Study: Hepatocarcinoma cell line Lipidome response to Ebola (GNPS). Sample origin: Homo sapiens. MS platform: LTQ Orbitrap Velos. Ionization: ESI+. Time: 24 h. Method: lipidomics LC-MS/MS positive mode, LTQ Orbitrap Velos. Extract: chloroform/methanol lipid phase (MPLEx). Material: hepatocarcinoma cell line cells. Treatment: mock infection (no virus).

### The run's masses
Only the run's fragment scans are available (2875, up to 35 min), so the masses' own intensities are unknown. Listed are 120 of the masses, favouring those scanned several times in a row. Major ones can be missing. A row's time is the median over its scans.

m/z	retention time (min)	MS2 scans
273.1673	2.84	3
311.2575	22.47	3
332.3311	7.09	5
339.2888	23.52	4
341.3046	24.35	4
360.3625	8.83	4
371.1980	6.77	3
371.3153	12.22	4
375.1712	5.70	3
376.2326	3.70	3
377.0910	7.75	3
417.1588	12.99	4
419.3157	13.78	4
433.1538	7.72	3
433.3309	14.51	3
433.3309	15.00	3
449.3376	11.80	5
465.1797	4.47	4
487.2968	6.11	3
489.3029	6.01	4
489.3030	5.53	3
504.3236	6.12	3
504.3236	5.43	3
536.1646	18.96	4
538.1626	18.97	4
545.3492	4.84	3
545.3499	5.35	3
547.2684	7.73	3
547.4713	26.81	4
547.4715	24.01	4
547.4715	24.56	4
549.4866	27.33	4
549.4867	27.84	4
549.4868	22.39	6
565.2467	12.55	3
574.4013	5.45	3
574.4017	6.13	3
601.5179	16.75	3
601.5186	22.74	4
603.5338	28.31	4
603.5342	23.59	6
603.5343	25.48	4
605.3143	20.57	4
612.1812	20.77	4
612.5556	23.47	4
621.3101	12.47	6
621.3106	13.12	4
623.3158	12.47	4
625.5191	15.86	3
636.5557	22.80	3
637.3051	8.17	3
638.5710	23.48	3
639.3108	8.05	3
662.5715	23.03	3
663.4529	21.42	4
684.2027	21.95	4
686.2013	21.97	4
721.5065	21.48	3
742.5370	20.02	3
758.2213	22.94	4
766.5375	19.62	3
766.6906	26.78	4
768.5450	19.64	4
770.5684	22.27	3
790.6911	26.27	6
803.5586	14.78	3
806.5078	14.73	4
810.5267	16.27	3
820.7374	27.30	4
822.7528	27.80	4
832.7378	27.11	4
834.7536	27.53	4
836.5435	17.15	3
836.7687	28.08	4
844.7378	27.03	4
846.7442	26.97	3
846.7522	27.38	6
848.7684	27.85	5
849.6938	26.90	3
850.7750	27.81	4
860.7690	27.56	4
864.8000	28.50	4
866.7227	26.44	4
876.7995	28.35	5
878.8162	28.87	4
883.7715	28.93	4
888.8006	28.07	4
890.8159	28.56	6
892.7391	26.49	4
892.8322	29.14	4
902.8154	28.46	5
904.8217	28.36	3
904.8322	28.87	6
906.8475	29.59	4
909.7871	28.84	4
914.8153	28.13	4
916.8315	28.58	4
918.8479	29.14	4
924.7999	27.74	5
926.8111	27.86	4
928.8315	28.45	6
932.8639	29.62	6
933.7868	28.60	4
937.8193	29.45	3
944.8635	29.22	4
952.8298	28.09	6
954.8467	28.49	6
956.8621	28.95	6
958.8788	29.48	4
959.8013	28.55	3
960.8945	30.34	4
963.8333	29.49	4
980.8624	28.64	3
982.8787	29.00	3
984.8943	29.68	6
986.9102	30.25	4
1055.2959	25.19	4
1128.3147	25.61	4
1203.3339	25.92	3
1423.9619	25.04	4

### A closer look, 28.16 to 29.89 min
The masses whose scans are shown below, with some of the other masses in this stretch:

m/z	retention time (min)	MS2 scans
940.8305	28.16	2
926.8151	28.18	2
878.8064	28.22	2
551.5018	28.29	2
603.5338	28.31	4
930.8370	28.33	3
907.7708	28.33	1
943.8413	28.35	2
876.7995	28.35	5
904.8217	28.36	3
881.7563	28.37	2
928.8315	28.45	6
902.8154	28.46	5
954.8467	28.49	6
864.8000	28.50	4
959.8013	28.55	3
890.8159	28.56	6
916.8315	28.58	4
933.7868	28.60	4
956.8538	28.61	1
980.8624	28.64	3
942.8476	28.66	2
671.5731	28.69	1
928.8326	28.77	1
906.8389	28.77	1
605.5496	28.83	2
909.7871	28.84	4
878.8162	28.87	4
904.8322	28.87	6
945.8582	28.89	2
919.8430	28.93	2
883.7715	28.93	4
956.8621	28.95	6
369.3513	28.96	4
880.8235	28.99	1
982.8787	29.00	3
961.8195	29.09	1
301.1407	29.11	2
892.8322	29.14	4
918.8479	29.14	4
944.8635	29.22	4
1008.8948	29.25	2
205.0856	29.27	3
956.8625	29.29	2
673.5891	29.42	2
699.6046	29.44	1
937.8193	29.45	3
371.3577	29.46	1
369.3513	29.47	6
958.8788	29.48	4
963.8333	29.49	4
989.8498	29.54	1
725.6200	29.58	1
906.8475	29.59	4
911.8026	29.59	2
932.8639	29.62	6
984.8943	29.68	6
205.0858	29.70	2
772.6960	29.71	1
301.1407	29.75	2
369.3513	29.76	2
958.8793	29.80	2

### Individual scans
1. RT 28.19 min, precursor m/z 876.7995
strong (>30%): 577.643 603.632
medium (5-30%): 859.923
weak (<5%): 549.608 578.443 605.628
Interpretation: Ion formula C55H106NO6+; adduct and structure open. This scan alone may not settle the call. Much of the strong signal is not assigned to this ion.

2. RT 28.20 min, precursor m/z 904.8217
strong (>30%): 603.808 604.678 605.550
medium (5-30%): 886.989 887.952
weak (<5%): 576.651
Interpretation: Best ion formula, uncertain: C57H108NO6+. Likely class: Glycerolipids. The selected precursor is its M+2 isotope peak.

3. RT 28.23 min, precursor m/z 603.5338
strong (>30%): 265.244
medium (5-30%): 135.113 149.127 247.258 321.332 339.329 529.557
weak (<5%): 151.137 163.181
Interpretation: Best ion formula, uncertain: C39H71O4+.

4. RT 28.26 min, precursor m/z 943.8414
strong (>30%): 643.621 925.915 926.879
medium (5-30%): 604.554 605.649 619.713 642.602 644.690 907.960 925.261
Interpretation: Best ion formula, uncertain: C59H111N2O6+. This ion alone may not settle the call. Much of the strong signal is not assigned to this ion.

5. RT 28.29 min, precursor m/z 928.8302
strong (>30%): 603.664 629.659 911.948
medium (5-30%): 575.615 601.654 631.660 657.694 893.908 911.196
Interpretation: Best ion formula, uncertain: C59H110NO6+. This scan alone may not settle the call.

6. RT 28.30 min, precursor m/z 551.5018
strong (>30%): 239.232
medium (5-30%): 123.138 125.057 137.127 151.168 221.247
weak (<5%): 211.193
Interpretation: Best ion formula, uncertain: C35H67O4+.

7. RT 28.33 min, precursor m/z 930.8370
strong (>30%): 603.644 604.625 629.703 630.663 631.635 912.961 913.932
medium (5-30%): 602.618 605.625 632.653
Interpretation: Best ion formula, uncertain: C59H110NO6+. The selected precursor is its M+2 isotope peak.

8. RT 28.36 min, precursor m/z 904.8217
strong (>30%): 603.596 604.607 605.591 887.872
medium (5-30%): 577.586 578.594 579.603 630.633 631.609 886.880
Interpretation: Best ion formula, uncertain: C57H108NO6+. The selected precursor is its M+2 isotope peak.

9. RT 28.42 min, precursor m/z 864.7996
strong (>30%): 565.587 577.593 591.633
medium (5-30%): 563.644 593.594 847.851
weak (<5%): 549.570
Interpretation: Ion formula C54H106NO6+; adduct and structure open. Likely class: Glycerolipids. This scan alone may not settle the call.
Annotated peaks: 577.593 C39H77O2+

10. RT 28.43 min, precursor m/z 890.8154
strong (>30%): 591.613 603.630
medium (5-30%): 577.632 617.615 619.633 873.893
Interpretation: Best ion formula, uncertain: C56H108NO6+. This scan alone may not settle the call.

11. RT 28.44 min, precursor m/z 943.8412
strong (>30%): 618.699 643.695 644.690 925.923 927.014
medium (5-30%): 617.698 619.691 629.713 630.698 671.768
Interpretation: Best ion formula, uncertain: C59H111N2O6+. This ion alone may not settle the call.

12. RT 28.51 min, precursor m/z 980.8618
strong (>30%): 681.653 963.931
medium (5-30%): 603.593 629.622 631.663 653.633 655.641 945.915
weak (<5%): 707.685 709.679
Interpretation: Best ion formula, uncertain: C63H114NO6+. Much of the strong signal is not assigned to this ion.

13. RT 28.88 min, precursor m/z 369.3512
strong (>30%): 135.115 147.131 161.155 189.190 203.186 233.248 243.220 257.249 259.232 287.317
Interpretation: Best ion formula, uncertain: C27H45+. This scan alone may not settle the call. Much of the strong signal is not assigned to this ion.

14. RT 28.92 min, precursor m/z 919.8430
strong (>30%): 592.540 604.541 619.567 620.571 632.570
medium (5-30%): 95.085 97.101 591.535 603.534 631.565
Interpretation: Best ion formula, uncertain: C57H111N2O6+. This ion alone may not settle the call.
Annotated peaks: 619.567 C40H75O4+ | 603.534 C39H71O4+ | 591.535 C38H71O4+ | 97.101 C7H13+ | 95.085 C7H11+

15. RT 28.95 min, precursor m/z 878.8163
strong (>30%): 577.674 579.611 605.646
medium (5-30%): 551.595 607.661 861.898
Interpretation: Ion formula C55H108NO6+; adduct and structure open. This scan alone may not settle the call.

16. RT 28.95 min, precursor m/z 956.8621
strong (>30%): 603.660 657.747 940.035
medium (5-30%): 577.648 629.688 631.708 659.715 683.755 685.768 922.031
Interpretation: Best ion formula, uncertain: C61H114NO6+.

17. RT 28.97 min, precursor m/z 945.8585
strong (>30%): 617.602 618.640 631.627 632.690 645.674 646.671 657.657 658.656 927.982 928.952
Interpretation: Ion formula C59H113N2O6+; adduct and structure open. This ion alone may not settle the call.

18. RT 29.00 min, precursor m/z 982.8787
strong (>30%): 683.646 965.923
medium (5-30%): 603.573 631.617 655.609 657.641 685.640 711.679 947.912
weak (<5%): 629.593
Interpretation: Best ion formula, uncertain: C63H116NO6+. Much of the strong signal is not assigned to this ion.

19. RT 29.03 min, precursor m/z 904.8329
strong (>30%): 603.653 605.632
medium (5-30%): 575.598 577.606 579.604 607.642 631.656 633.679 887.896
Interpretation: Best ion formula, uncertain: C57H110NO6+. This scan alone may not settle the call.

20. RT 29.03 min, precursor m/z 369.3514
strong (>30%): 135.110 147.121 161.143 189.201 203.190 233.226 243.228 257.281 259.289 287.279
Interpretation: Best ion formula, uncertain: C27H45+. This scan alone may not settle the call. Much of the strong signal is not assigned to this ion.

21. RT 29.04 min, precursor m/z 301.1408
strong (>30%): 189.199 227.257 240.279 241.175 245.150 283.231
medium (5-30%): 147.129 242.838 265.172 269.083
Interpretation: Ion formula C16H22NaO4+; adduct and structure open. This ion alone may not settle the call.

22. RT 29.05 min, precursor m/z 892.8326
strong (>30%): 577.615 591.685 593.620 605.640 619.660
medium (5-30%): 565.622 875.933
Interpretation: Best ion formula, uncertain: C56H110NO6+. This scan alone may not settle the call.

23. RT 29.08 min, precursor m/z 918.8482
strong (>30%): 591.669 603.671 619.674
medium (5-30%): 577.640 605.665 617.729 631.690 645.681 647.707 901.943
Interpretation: Best ion formula, uncertain: C58H112NO6+. Likely class: Glycerolipids.
Annotated peaks: 647.707 C45H91O+ | 619.674 C43H87O+

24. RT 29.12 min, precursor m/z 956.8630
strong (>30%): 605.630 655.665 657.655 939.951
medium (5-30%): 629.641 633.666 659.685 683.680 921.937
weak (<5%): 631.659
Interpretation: Best ion formula, uncertain: C61H114NO6+. This scan alone may not settle the call.

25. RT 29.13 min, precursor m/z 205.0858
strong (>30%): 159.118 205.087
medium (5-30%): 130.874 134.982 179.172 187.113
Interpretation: Ion formula C12H13O3+; adduct and structure open. This scan alone may not settle the call.

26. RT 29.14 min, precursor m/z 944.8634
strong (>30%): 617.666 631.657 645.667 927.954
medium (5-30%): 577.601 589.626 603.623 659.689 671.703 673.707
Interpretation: Best ion formula, uncertain: C60H114NO6+.

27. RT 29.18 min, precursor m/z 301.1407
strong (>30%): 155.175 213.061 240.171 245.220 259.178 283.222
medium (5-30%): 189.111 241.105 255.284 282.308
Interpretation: Ion formula C16H22NaO4+; adduct and structure open. This ion alone may not settle the call.

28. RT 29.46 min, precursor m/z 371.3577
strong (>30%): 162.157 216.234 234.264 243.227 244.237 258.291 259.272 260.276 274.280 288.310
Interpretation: Best ion formula, uncertain: C27H45+. The selected precursor is its M+2 isotope peak.

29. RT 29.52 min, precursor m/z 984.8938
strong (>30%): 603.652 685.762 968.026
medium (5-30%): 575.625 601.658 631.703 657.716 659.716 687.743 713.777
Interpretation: Best ion formula, uncertain: C63H118NO6+.

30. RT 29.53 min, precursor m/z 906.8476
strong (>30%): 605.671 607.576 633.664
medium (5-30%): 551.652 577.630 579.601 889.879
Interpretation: Best ion formula, uncertain: C57H112NO6+. This scan alone may not settle the call.

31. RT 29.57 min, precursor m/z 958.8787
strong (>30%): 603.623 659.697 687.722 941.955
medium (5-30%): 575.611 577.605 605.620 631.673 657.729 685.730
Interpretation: Best ion formula, uncertain: C61H116NO6+. This scan alone may not settle the call.

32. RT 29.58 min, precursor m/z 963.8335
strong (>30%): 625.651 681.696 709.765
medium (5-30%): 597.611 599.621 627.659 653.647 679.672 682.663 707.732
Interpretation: Best ion formula, uncertain: C61H112NaO6+. This scan alone may not settle the call.

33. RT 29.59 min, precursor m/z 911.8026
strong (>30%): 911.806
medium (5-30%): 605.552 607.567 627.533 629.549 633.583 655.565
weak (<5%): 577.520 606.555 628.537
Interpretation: Ion C57H108NaO6+, likely [M+Na]+ of C57H108O6; structure open. Likely class: Glycerolipids.
Annotated peaks: 911.806 C57H108NaO6+ precursor | 655.565 C41H76NaO4+ | 633.583 C41H77O4+ | 627.533 C39H72NaO4+ | 607.567 C39H75O4+ | 605.552 C39H73O4+ | 577.520 C37H69O4+

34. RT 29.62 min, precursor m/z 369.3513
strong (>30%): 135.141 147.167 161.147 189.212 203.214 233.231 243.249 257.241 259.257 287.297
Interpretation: Ion formula C27H45+; adduct and structure open. This scan alone may not settle the call. Much of the strong signal is not assigned to this ion.

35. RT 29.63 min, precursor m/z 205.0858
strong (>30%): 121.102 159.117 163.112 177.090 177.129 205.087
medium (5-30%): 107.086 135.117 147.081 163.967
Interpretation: Best ion formula, uncertain: C12H13O3+. This scan alone may not settle the call.

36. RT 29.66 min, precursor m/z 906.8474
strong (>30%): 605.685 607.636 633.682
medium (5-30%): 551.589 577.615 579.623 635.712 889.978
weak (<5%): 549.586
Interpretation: Elutes with scan 33, and the two masses fit one molecule, C57H108O6, as [M+Na]+ there and [M+NH4]+ here. That would make the ion C57H112NO6+.

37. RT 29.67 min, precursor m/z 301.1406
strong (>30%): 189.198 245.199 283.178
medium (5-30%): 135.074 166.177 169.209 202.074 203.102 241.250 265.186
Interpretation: Best ion formula, uncertain: C16H22NaO4+. This scan alone may not settle the call.

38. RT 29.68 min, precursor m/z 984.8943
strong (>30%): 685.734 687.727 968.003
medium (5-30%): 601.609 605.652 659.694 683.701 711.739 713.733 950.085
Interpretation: Best ion formula, uncertain: C63H118NO6+.

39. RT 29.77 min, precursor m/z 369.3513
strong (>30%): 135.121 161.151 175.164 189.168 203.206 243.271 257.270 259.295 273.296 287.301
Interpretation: Ion formula C27H45+; adduct and structure open. This scan alone may not settle the call. Much of the strong signal is not assigned to this ion.

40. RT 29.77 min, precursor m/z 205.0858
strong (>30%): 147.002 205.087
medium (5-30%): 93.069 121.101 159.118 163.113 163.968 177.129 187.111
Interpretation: Best ion formula, uncertain: C12H13O3+. This scan alone may not settle the call.

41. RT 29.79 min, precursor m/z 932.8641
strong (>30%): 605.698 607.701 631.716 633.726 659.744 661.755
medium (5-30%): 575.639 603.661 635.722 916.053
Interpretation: Best ion formula, uncertain: C59H114NO6+.

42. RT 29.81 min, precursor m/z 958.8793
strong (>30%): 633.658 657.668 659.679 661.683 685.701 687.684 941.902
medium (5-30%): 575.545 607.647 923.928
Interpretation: Best ion formula, uncertain: C61H116NO6+.

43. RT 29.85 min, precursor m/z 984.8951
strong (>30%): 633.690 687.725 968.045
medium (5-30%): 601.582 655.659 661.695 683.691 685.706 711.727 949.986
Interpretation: Best ion formula, uncertain: C63H118NO6+.

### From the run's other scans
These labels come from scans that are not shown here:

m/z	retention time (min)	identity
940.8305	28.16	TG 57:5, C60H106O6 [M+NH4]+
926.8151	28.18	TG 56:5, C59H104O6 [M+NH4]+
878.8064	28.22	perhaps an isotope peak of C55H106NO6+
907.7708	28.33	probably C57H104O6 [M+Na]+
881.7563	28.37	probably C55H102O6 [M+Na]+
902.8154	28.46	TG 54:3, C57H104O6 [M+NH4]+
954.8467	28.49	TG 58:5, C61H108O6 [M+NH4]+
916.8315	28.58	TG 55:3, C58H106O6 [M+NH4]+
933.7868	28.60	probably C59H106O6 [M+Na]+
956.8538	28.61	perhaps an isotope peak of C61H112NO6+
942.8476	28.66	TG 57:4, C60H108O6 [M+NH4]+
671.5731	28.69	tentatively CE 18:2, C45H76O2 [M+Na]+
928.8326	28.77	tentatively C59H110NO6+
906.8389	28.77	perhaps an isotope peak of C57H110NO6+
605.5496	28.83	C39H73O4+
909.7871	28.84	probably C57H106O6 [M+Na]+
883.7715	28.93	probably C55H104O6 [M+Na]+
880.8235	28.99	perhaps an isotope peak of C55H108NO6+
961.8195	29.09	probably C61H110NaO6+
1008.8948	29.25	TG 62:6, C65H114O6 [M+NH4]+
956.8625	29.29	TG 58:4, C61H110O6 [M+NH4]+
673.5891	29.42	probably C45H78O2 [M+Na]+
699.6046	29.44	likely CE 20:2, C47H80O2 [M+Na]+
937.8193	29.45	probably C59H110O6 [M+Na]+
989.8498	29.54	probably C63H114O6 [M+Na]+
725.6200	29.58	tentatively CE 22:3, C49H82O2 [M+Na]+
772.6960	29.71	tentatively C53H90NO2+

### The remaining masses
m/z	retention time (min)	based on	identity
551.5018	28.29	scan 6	tentatively C35H67O4+
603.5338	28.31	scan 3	tentatively C39H71O4+
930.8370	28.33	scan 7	perhaps an isotope peak of C59H110NO6+
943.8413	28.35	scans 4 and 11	tentatively C59H111N2O6+ (the spectrum may be mixed)
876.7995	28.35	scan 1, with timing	probably [M+NH4]+ of the molecule that gives 881.7563 (C55H102O6)
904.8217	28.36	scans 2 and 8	perhaps an isotope peak of C57H108NO6+
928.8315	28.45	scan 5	tentatively C59H110NO6+
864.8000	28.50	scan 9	probably C54H106NO6+
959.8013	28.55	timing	probably [M+Na]+ of the molecule that gives 954.8467 (TG 58:5)
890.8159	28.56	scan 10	tentatively C56H108NO6+
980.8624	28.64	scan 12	tentatively C63H114NO6+ (the spectrum may be mixed)
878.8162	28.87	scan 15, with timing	probably [M+NH4]+ of the molecule that gives 883.7715 (C55H104O6)
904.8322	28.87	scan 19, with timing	probably [M+NH4]+ of the molecule that gives 909.7871 (C57H106O6)
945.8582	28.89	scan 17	probably C59H113N2O6+
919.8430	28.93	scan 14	tentatively C57H111N2O6+
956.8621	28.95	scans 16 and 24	tentatively C61H114NO6+
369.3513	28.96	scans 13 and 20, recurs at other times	tentatively C27H45+ (the spectrum may be mixed) (perhaps background, or a peak's tail)
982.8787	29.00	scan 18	tentatively C63H116NO6+ (the spectrum may be mixed)
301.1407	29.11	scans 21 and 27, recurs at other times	probably C16H22NaO4+ (perhaps background, or a peak's tail)
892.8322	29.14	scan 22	tentatively C56H110NO6+
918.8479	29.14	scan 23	tentatively C58H112NO6+
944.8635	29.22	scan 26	tentatively C60H114NO6+
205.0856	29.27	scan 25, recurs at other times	probably C12H13O3+ (perhaps background, or a peak's tail)
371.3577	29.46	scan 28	perhaps an isotope peak of C27H45+
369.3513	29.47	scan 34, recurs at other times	probably C27H45+ (the spectrum may be mixed) (perhaps background, or a peak's tail)
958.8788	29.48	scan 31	tentatively C61H116NO6+
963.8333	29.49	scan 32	tentatively C61H112NaO6+
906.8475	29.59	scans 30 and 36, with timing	probably [M+NH4]+ of the molecule that gives 911.8026 (C57H108O6)
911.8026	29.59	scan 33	probably C57H108O6 [M+Na]+
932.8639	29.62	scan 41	tentatively C59H114NO6+
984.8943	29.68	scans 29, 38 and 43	tentatively C63H118NO6+
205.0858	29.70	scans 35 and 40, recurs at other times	tentatively C12H13O3+ (perhaps background, or a peak's tail)
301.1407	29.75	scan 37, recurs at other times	tentatively C16H22NaO4+ (perhaps background, or a peak's tail)
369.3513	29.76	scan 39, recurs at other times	probably C27H45+ (the spectrum may be mixed) (perhaps background, or a peak's tail)
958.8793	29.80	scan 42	tentatively C61H116NO6+

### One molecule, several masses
- At 28.37 min, 2 masses probably come from one molecule, C55H102O6: 881.7563 [M+Na]+ and 876.7995 [M+NH4]+.
- At 28.49 min, 2 masses probably come from one molecule, TG 58:5 (C61H108O6): 954.8467 [M+NH4]+ and 959.8013 [M+Na]+.
- At 28.84 min, 2 masses probably come from one molecule, C57H106O6: 909.7871 [M+Na]+ and 904.8322 [M+NH4]+.
- At 28.93 min, 2 masses probably come from one molecule, C55H104O6: 883.7715 [M+Na]+ and 878.8162 [M+NH4]+.
- At 29.59 min, 2 masses probably come from one molecule, C57H108O6: 911.8026 [M+Na]+ and 906.8475 [M+NH4]+.